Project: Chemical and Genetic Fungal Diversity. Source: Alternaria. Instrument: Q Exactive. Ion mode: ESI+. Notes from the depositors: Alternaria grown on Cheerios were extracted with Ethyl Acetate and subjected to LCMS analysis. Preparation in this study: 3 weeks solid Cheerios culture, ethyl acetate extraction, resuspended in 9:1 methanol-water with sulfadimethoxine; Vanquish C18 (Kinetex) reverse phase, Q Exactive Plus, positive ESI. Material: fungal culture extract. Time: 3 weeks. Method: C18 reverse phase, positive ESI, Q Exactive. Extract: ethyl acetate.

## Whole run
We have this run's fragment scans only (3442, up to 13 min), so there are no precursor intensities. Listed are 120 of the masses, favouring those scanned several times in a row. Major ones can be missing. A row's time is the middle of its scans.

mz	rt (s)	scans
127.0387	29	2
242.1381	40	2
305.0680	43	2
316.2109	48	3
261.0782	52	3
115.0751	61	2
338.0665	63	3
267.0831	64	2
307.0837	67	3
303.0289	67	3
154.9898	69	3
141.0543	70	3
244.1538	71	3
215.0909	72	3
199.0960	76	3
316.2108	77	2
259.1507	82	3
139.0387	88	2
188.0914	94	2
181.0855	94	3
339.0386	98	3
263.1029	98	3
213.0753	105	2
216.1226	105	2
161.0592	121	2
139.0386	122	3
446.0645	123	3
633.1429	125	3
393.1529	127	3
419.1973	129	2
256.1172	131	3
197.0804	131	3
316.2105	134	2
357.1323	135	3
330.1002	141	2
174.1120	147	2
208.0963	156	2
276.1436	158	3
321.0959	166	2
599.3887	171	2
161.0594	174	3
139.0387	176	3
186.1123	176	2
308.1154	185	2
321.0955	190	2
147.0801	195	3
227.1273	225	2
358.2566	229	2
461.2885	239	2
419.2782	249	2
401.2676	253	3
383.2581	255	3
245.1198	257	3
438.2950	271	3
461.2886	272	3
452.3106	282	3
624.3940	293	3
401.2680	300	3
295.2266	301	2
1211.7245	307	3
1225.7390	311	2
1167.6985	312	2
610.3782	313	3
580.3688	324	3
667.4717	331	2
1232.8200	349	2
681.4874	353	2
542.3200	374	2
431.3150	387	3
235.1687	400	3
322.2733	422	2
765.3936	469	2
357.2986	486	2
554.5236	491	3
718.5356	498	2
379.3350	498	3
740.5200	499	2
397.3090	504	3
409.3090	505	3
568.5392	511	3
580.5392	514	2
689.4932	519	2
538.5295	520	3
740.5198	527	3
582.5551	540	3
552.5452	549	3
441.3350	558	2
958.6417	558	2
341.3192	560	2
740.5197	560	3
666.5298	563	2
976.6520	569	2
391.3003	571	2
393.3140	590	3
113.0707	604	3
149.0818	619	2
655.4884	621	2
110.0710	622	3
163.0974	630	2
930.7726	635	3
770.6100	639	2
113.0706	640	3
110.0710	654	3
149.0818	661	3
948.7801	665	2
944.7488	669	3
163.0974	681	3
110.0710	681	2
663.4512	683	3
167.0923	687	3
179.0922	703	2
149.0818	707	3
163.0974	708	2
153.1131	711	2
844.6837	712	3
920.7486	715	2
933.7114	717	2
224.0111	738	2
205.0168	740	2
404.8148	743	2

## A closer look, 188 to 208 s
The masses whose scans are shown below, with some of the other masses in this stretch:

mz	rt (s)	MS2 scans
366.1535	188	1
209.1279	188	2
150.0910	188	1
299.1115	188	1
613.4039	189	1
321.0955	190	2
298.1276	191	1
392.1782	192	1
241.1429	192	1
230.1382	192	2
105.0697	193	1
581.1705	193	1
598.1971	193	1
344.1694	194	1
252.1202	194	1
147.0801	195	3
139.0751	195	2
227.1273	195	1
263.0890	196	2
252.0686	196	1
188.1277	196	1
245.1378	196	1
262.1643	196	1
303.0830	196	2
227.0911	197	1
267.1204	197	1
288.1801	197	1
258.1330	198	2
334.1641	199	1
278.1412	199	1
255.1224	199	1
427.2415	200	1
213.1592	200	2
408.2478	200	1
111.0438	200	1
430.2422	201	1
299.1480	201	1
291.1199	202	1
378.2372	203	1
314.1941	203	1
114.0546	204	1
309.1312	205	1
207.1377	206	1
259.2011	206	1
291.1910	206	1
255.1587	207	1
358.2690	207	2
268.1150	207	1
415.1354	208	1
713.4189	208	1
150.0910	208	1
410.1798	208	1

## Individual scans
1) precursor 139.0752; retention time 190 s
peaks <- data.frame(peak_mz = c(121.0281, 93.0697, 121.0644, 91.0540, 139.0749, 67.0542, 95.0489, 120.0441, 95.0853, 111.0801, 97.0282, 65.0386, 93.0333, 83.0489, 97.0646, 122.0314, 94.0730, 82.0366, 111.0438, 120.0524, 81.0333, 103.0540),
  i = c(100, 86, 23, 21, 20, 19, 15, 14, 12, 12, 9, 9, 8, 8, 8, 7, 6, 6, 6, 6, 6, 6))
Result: Ion formula C8H11O2+; adduct and structure open. Possibly formed in the source.
Fragment ions: 65.0386 C5H5+ loss of C3H6O2 | 67.0542 C5H7+ loss of C3H4O2 | 81.0333 C5H5O+ loss of C3H6O | 83.0489 C5H7O+ loss of C3H4O | 91.0540 C7H7+ loss of CH4O2 | 93.0333 C6H5O+ loss of C2H6O | 93.0697 C7H9+ loss of CH2O2 | 95.0489 C6H7O+ loss of C2H4O | 95.0853 C7H11+ loss of CO2 | 97.0282 C5H5O2+ loss of C3H6 | 97.0646 C6H9O+ loss of C2H2O | 103.0540 C8H7+ loss of 2 H2O | 111.0438 C6H7O2+ loss of C2H4 | 111.0801 C7H11O+ loss of CO | 121.0644 C8H9O+ loss of H2O | 139.0749 C8H11O2+ (precursor)

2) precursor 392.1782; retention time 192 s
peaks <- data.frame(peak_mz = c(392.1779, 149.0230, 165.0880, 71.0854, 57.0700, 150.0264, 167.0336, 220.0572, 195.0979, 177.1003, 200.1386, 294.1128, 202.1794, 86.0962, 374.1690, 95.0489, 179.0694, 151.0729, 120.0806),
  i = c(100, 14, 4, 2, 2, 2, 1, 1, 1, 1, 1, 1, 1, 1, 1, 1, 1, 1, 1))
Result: C17H27N3NaO6+; most likely C17H27N3O6 as [M+Na]+. No structure assigned. This ion alone may not settle the call.
Fragment ions: 57.0700 C4H9+ | 71.0854 C5H11+ | 86.0962 C5H12N+ | 95.0489 C6H7O+ | 149.0230 C8H5O3+ | 165.0880 C8H14NaO2+ | 167.0336 C8H7O4+ | 177.1003 C8H14N2NaO+ | 179.0694 C10H11O3+ | 200.1386 C9H18N3O2+ | 202.1794 C11H24NO2+ | 220.0572 C9H11NNaO4+ | 374.1690 C17H25N3NaO5+ loss of H2O | 392.1779 C17H27N3NaO6+ (precursor)

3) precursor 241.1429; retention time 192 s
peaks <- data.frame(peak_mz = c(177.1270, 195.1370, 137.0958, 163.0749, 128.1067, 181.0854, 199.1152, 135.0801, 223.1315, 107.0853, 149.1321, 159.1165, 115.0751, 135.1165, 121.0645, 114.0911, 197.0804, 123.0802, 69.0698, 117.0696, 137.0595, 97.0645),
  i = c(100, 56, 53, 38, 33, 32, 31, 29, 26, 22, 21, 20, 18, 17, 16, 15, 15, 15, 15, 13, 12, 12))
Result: Precursor loses H2O to 223.1315, CH2O2 to 195.1370, CH2O2 + H2O to 177.1270. By mass alone: 149.1321 C11H17+, 137.0958 C9H13O+, 137.0595 C8H9O2+, 135.1165 C10H15+, 135.0801 C9H11O+, 123.0802 C8H11O+, 121.0645 C8H9O+, 115.0751 C6H11O2+, 107.0853 C8H11+, 97.0645 C6H9O+, 69.0698 C5H9+.

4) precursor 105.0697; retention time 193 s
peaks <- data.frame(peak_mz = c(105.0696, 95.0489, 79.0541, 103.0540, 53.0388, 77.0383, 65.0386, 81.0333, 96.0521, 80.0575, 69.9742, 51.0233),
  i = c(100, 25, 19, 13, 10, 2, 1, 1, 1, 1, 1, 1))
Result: Ion formula C8H9+; adduct and structure open.

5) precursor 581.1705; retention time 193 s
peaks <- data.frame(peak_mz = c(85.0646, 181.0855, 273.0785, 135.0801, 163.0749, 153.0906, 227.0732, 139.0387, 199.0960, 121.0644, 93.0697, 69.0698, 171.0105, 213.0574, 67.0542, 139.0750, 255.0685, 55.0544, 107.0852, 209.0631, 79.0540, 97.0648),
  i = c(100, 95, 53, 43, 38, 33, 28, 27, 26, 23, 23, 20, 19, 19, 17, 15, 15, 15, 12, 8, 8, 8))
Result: Ion formula probably C24H37O12S2+.
Fragment ions: 55.0544 C4H7+ | 67.0542 C5H7+ | 69.0698 C5H9+ | 79.0540 C6H7+ | 85.0646 C5H9O+ | 93.0697 C7H9+ | 97.0648 C6H9O+ | 107.0852 C8H11+ | 121.0644 C8H9O+ | 135.0801 C9H11O+ | 139.0387 C7H7O3+ | 139.0750 C8H11O2+ | 153.0906 C9H13O2+ | 163.0749 C10H11O2+ | 171.0105 C7H7O3S+ | 181.0855 C10H13O3+ | 199.0960 C10H15O4+ | 209.0631 C11H13O2S+ | 213.0574 C10H13O3S+ | 227.0732 C11H15O3S+ | 255.0685 C12H15O4S+ | 273.0785 C12H17O5S+

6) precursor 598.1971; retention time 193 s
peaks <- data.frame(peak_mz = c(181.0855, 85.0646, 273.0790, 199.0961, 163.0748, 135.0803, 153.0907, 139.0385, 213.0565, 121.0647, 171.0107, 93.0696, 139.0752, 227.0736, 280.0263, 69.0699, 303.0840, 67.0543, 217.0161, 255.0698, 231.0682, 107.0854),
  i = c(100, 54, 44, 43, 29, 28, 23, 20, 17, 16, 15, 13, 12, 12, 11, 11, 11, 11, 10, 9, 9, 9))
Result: C24H40NO12S2+; most likely C12H18O6S as [2M+NH4]+. No structure assigned. This ion alone may not settle the call.
Fragment ions: 67.0543 C5H7+ | 69.0699 C5H9+ | 85.0646 C5H9O+ | 93.0696 C7H9+ | 107.0854 C8H11+ | 121.0647 C8H9O+ | 135.0803 C9H11O+ | 139.0385 C7H7O3+ | 139.0752 C8H11O2+ | 153.0907 C9H13O2+ | 163.0748 C10H11O2+ | 171.0107 C7H7O3S+ | 181.0855 C10H13O3+ | 199.0961 C10H15O4+ | 217.0161 C8H9O5S+ | 227.0736 C11H15O3S+ | 231.0682 C10H15O4S+ | 255.0698 C8H15O9+ | 273.0790 C12H17O5S+ | 280.0263 C12H10NO5S+ | 303.0840 C20H15OS+

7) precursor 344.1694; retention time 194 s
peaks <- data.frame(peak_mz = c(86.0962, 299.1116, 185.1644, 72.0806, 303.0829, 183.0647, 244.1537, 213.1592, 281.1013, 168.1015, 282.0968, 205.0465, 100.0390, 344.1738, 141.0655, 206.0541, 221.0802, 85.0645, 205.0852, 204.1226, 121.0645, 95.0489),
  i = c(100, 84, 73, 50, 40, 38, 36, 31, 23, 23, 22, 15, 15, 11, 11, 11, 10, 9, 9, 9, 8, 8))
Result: C16H26NO7+; most likely C16H25NO7 as [M+H]+. No structure assigned. A better scan would help confirm this.
Fragment ions: 72.0806 C4H10N+ | 85.0645 C5H9O+ | 86.0962 C5H12N+ | 95.0489 C6H7O+ | 100.0390 C4H6NO2+ | 121.0645 C8H9O+ | 168.1015 C9H14NO2+ | 183.0647 C9H11O4+ | 204.1226 C9H18NO4+ | 244.1537 C12H22NO4+ | 281.1013 C14H17O6+ | 282.0968 C13H16NO6+ | 299.1116 C14H19O7+ loss of C2H7N

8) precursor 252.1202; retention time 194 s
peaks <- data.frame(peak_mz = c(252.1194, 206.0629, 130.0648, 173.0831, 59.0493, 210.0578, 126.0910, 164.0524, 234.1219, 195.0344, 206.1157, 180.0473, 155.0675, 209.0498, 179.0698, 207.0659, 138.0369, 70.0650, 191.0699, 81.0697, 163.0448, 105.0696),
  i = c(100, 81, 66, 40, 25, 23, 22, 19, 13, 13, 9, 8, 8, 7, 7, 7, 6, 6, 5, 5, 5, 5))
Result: Ion formula probably C11H19NNaO4+. A better scan would help confirm this.

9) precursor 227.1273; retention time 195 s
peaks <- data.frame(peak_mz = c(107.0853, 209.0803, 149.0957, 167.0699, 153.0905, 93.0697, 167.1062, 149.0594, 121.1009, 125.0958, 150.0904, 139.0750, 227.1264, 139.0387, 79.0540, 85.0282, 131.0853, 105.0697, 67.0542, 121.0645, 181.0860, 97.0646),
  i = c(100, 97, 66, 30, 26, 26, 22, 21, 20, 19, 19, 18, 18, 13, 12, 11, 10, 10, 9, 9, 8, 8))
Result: C12H19O4+; most likely C12H18O4 as [M+H]+. No structure assigned.
Fragment ions: 67.0542 C5H7+ | 79.0540 C6H7+ | 85.0282 C4H5O2+ | 93.0697 C7H9+ | 97.0646 C6H9O+ | 105.0697 C8H9+ | 107.0853 C8H11+ | 121.0645 C8H9O+ | 125.0958 C8H13O+ | 131.0853 C10H11+ | 139.0387 C7H7O3+ loss of C5H12O | 139.0750 C8H11O2+ loss of C4H8O2 | 149.0594 C9H9O2+ | 149.0957 C10H13O+ loss of C2H6O3 | 153.0905 C9H13O2+ loss of C3H6O2 | 167.0699 C9H11O3+ loss of C3H8O | 167.1062 C10H15O2+ loss of C2H4O2 | 181.0860 C10H13O3+ loss of C2H6O | 227.1264 C12H19O4+ (precursor)

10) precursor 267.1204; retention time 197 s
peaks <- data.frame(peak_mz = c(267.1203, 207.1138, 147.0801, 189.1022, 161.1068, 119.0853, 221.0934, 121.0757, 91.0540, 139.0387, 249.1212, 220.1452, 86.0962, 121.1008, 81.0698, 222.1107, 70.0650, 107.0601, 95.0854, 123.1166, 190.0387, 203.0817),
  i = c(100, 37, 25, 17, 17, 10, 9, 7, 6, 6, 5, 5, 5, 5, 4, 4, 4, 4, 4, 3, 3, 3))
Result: By mass alone: 161.1068 C10H13N2+, 123.1166 C9H15+, 121.0757 C7H9N2+, 107.0601 C6H7N2+, 95.0854 C7H11+, 91.0540 C7H7+, 86.0962 C5H12N+, 81.0698 C6H9+, 70.0650 C4H8N+. Commonly read as 91.0540 (benzyl or tropylium), though other structures fit.

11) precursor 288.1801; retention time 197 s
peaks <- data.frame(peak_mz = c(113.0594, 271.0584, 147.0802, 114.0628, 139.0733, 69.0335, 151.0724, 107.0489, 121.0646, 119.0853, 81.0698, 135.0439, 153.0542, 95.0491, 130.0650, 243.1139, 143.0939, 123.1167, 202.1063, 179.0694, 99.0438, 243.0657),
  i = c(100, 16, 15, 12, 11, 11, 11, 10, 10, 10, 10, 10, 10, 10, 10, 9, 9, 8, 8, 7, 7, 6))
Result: Ion formula C14H26NO5+; adduct and structure open. Class: Carboxylic acids and derivatives. A better scan would help confirm this.
Fragment ions: 69.0335 C4H5O+ | 81.0698 C6H9+ | 95.0491 C6H7O+ | 99.0438 C5H7O2+ | 107.0489 C7H7O+ | 113.0594 C6H9O2+ | 119.0853 C9H11+ | 121.0646 C8H9O+ | 123.1167 C9H15+ | 130.0650 C9H8N+ | 135.0439 C8H7O2+ | 147.0802 C10H11O+ | 153.0542 C8H9O3+ | 202.1063 C9H16NO4+ loss of C5H10O

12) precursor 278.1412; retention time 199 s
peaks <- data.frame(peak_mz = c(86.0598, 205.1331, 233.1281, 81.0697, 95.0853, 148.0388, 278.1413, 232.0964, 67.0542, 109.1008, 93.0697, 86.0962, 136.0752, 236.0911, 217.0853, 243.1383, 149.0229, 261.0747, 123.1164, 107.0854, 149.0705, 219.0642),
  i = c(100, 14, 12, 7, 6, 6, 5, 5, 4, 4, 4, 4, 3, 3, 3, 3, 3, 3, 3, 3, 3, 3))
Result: By mass alone: 95.0853 C7H11+, 86.0598 C4H8NO+, 81.0697 C6H9+. Formula candidates: C12H24NO4S+, score 0.26.

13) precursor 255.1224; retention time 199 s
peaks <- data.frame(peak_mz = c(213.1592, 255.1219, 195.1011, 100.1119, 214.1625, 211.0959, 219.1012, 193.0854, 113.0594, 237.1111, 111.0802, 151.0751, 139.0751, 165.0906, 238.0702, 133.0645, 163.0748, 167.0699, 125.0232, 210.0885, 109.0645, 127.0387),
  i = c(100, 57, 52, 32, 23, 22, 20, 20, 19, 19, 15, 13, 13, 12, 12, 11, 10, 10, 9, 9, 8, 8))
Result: Ion formula probably C13H19O5+. A better scan would help confirm this.
Fragment ions: 109.0645 C7H9O+ | 111.0802 C7H11O+ | 113.0594 C6H9O2+ | 125.0232 C6H5O3+ | 127.0387 C6H7O3+ | 133.0645 C9H9O+ | 139.0751 C8H11O2+ | 151.0751 C9H11O2+ | 163.0748 C10H11O2+ loss of C3H8O3 | 165.0906 C10H13O2+ loss of C3H6O3 | 167.0699 C9H11O3+ loss of C4H8O2 | 193.0854 C11H13O3+ loss of C2H6O2 | 195.1011 C11H15O3+ loss of C2H4O2 | 211.0959 C11H15O4+ loss of C2H4O | 219.1012 C13H15O3+ loss of 2 H2O | 237.1111 C13H17O4+ loss of H2O | 255.1219 C13H19O5+ (precursor)

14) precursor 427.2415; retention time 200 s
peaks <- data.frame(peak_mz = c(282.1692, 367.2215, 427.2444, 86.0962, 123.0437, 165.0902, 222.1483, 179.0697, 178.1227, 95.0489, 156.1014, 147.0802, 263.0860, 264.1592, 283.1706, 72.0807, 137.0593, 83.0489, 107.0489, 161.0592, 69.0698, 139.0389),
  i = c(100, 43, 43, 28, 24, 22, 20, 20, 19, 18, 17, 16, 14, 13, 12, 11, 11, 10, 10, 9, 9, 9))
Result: Precursor loses C2H4O2 to 367.2215. By mass alone: 156.1014 C8H14NO2+, 139.0389 C7H7O3+, 123.0437 C7H7O2+, 107.0489 C7H7O+, 95.0489 C6H7O+, 86.0962 C5H12N+, 83.0489 C5H7O+, 72.0807 C4H10N+, 69.0698 C5H9+. Commonly read as 86.0962 (leucine or isoleucine immonium), though other structures fit. Formula candidates: C21H35N2O7+, score 0.49.

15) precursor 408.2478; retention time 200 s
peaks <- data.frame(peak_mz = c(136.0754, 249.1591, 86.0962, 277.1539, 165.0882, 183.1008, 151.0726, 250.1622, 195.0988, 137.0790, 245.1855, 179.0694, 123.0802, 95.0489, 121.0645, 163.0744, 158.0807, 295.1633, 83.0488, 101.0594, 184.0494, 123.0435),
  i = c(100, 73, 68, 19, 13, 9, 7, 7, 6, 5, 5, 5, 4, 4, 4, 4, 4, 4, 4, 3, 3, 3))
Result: Tentatively Tyr-Leu-Ile, CCC(C)C(NC(=O)C(CC(C)C)NC(=O)C(N)Cc1ccc(O)cc1)C(=O)O or a related isomer (C21H33N3O5, [M+H]+).
Fragment ions: 86.0962 C5H12N+ | 95.0489 C6H7O+ | 123.0802 C8H11O+ | 136.0754 C8H10NO+ | 179.0694 C10H11O3+ | 183.1008 C10H15O3+ | 245.1855 C12H25N2O3+ | 249.1591 C14H21N2O2+ | 277.1539 C15H21N2O3+
Possible structures for C21H33N3O5 [M+H]+ (probability): Tyr-Leu-Leu, CC(C)CC(NC(=O)C(CC(C)C)NC(=O)C(N)Cc1ccc(O)cc1)C(=O)O, p=0.04 | Tyr-Leu-Ile, CCC(C)C(NC(=O)C(CC(C)C)NC(=O)C(N)Cc1ccc(O)cc1)C(=O)O, p=0.04 | Neurotensin 11-13, CCC(C)C(NC(=O)C(N)Cc1ccc(O)cc1)C(=O)NC(CC(C)C)C(=O)O, p=0.03 | Leu-Tyr-Ile, CCC(C)C(NC(=O)C(Cc1ccc(O)cc1)NC(=O)C(N)CC(C)C)C(=O)O, p=0.03 | not listed, p=0.86

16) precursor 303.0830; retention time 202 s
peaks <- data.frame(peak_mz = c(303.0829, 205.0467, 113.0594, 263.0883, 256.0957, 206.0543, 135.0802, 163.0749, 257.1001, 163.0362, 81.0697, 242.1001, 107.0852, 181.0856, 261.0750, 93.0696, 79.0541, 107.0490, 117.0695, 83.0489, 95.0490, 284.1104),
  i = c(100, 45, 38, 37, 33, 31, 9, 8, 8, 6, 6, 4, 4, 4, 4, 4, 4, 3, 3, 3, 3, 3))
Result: C14H16NaO6+; most likely C14H16O6 as [M+Na]+. No structure assigned.
Fragment ions: 79.0541 C6H7+ | 81.0697 C6H9+ | 83.0489 C5H7O+ | 93.0696 C7H9+ | 95.0490 C6H7O+ | 107.0490 C7H7O+ | 107.0852 C8H11+ | 113.0594 C6H9O2+ | 117.0695 C9H9+ | 135.0802 C9H11O+ | 163.0362 C7H8NaO3+ | 163.0749 C10H11O2+ | 181.0856 C10H13O3+ | 205.0467 C9H10NaO4+ loss of C5H6O2 | 206.0543 C9H11NaO4+• | 261.0750 C14H13O5+ | 303.0829 C14H16NaO6+ (precursor)

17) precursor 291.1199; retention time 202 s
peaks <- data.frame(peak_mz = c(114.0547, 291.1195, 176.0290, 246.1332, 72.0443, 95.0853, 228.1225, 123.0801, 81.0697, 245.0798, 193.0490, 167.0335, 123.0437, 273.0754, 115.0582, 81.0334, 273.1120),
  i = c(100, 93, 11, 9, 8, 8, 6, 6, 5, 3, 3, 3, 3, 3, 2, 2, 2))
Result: Ion formula probably C14H20NaO5+. This ion alone may not settle the call. Some main peaks are unassigned, so the spectrum may be mixed.

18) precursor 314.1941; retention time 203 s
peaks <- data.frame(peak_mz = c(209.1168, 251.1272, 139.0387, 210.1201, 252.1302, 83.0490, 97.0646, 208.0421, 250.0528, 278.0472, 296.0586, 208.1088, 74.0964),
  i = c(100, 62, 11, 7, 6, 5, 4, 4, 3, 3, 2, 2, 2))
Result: C16H28NO5+; most likely C16H24O5 as [M+NH4]+. No structure assigned.
Fragment ions: 83.0490 C5H7O+ | 97.0646 C6H9O+ | 139.0387 C7H7O3+ | 209.1168 C12H17O3+ | 251.1272 C14H19O4+

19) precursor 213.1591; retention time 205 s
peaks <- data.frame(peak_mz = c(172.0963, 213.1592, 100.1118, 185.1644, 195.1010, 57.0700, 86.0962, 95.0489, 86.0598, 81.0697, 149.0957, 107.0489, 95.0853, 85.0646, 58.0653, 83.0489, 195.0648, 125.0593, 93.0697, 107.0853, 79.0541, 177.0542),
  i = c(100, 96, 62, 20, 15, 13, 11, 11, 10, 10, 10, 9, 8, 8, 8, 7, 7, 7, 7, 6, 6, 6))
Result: C11H21N2O2+; most likely C11H20N2O2 as [M+H]+. No structure assigned.
Fragment ions: 57.0700 C4H9+ | 58.0653 C3H8N+ | 79.0541 C6H7+ | 81.0697 C6H9+ | 83.0489 C5H7O+ | 85.0646 C5H9O+ | 86.0598 C4H8NO+ | 86.0962 C5H12N+ | 93.0697 C7H9+ | 95.0489 C6H7O+ | 95.0853 C7H11+ | 100.1118 C6H14N+ | 107.0489 C7H7O+ | 107.0853 C8H11+ | 125.0593 C7H9O2+ loss of C4H12N2 | 149.0957 C10H13O+ | 185.1644 C10H21N2O+ loss of CO | 213.1592 C11H21N2O2+ (precursor)

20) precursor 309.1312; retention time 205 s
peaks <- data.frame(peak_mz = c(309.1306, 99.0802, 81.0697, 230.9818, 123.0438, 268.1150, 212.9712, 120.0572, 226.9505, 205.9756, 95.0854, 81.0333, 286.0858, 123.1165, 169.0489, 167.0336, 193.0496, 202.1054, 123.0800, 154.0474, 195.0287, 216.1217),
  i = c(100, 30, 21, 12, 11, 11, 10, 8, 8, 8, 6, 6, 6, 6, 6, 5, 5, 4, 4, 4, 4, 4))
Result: By mass alone: 123.1165 C9H15+, 123.0800 C8H11O+, 123.0438 C7H7O2+, 99.0802 C6H11O+, 95.0854 C7H11+, 81.0697 C6H9+, 81.0333 C5H5O+.

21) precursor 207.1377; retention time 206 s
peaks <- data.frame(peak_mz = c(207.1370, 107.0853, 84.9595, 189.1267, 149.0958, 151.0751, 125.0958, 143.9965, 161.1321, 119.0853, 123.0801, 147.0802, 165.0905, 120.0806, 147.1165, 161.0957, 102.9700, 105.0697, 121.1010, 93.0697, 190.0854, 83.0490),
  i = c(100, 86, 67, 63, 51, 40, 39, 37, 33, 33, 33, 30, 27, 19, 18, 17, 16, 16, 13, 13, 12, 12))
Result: Precursor loses H2O to 189.1267, C3H6 to 165.0905, CH2O2 to 161.1321, C4H8 to 151.0751. By mass alone: 161.1321 C12H17+, 151.0751 C9H11O2+, 149.0958 C10H13O+, 147.1165 C11H15+, 125.0958 C8H13O+, 123.0801 C8H11O+, 119.0853 C9H11+, 107.0853 C8H11+, 105.0697 C8H9+, 93.0697 C7H9+, 83.0490 C5H7O+.

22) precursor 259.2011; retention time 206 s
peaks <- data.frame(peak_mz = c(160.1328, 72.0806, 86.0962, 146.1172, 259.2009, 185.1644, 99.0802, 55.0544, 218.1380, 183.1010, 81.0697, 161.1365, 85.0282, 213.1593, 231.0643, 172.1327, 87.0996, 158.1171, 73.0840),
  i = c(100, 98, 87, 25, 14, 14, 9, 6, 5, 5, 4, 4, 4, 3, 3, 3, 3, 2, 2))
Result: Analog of H-Leu-Ile-OH (CCC(C)C(NC(=O)C(N)CC(C)C)C(=O)O); mass difference +14.0157, +CH2. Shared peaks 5, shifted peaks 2. Ion C13H27N2O3+, neutral C13H26N2O3. The formula is firmer than the structure.
Fragment ions: 55.0544 C4H7+ | 72.0806 C4H10N+ | 86.0962 C5H12N+ | 146.1172 C7H16NO2+ | 160.1328 C8H18NO2+ loss of C5H9NO | 185.1644 C10H21N2O+ loss of C3H6O2 | 259.2009 C13H27N2O3+ (precursor)

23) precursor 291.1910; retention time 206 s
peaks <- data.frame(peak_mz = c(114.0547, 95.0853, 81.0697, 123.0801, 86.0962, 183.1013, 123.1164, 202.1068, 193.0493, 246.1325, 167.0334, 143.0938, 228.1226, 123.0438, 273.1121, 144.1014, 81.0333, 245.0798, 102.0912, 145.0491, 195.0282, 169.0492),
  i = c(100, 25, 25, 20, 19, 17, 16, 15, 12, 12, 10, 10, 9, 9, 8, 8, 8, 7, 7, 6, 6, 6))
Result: Precursor loses C2H7N to 246.1325. By mass alone: 145.0491 C6H9O4+, 144.1014 C7H14NO2+, 123.1164 C9H15+, 123.0801 C8H11O+, 114.0547 C5H8NO2+, 102.0912 C5H12NO+, 95.0853 C7H11+, 86.0962 C5H12N+, 81.0697 C6H9+, 81.0333 C5H5O+. Commonly read as 86.0962 (leucine or isoleucine immonium), though other structures fit. Formula candidates: C13H27N2O5+, score 0.19.

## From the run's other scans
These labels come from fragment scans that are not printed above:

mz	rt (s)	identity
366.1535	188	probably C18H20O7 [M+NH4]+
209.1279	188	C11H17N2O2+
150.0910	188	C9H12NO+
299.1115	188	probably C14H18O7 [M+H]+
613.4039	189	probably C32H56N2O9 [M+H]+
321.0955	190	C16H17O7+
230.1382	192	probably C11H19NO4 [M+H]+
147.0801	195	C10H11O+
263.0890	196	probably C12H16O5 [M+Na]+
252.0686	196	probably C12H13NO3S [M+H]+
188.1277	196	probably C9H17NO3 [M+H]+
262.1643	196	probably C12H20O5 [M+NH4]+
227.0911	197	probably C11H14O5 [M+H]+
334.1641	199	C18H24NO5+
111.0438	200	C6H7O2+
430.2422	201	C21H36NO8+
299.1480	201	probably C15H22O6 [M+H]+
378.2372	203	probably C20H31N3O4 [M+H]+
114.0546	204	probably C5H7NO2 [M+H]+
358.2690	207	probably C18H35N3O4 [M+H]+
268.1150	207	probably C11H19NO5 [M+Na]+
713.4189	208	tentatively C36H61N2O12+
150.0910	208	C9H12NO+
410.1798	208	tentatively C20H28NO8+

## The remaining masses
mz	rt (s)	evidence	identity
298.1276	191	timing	probably [M+NH4]+ of the molecule that gives 303.0830 (C14H16O6)
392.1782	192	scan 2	probably C17H27N3O6 [M+Na]+
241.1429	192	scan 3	not assigned
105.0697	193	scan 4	probably C8H9+
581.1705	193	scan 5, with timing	probably [2M+H]+ of the molecule that gives 598.1971 (C12H18O6S)
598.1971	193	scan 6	probably C12H18O6S [2M+NH4]+
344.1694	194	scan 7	probably C16H25NO7 [M+H]+
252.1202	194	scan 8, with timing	probably [M+Na]+ of the molecule that gives 230.1382 (C11H19NO4)
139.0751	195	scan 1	C8H11O2+
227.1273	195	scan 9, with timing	probably [M+H-H2O]+ of the molecule that gives 262.1643 (C12H20O5)
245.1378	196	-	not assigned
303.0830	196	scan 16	probably C14H16O6 [M+Na]+
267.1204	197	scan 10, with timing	probably [M+Na]+ of the molecule that gives 262.1643 (C12H20O5)
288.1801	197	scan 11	probably C14H26NO5+
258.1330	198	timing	probably [M+NH4]+ of the molecule that gives 263.0890 (C12H16O5)
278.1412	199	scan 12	not assigned
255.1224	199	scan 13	tentatively C13H19O5+
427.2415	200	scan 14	not assigned
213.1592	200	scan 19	probably C11H20N2O2 [M+H]+
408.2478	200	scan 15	tentatively Tyr-Leu-Ile or an isomer, C21H33N3O5 [M+H]+
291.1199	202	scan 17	tentatively C14H20NaO5+ (the spectrum may be mixed)
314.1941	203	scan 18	probably C16H24O5 [M+NH4]+
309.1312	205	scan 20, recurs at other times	not assigned (perhaps background, or a peak's tail)
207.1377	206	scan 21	not assigned
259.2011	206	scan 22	C13H27N2O3+
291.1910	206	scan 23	not assigned
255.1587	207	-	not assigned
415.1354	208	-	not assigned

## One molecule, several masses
- At 192 s, 2 masses probably come from one molecule, C11H19NO4: 230.1382 [M+H]+ and 252.1202 [M+Na]+.
- At 193 s, 2 masses probably come from one molecule, C12H18O6S: 598.1971 [2M+NH4]+ and 581.1705 [2M+H]+.
- At 196 s, 2 masses probably come from one molecule, C12H16O5: 263.0890 [M+Na]+ and 258.1330 [M+NH4]+.
- At 196 s, 3 masses probably come from one molecule, C12H20O5: 262.1643 [M+NH4]+, 267.1204 [M+Na]+ and 227.1273 [M+H-H2O]+.
- At 196 s, 2 masses probably come from one molecule, C14H16O6: 303.0830 [M+Na]+ and 298.1276 [M+NH4]+.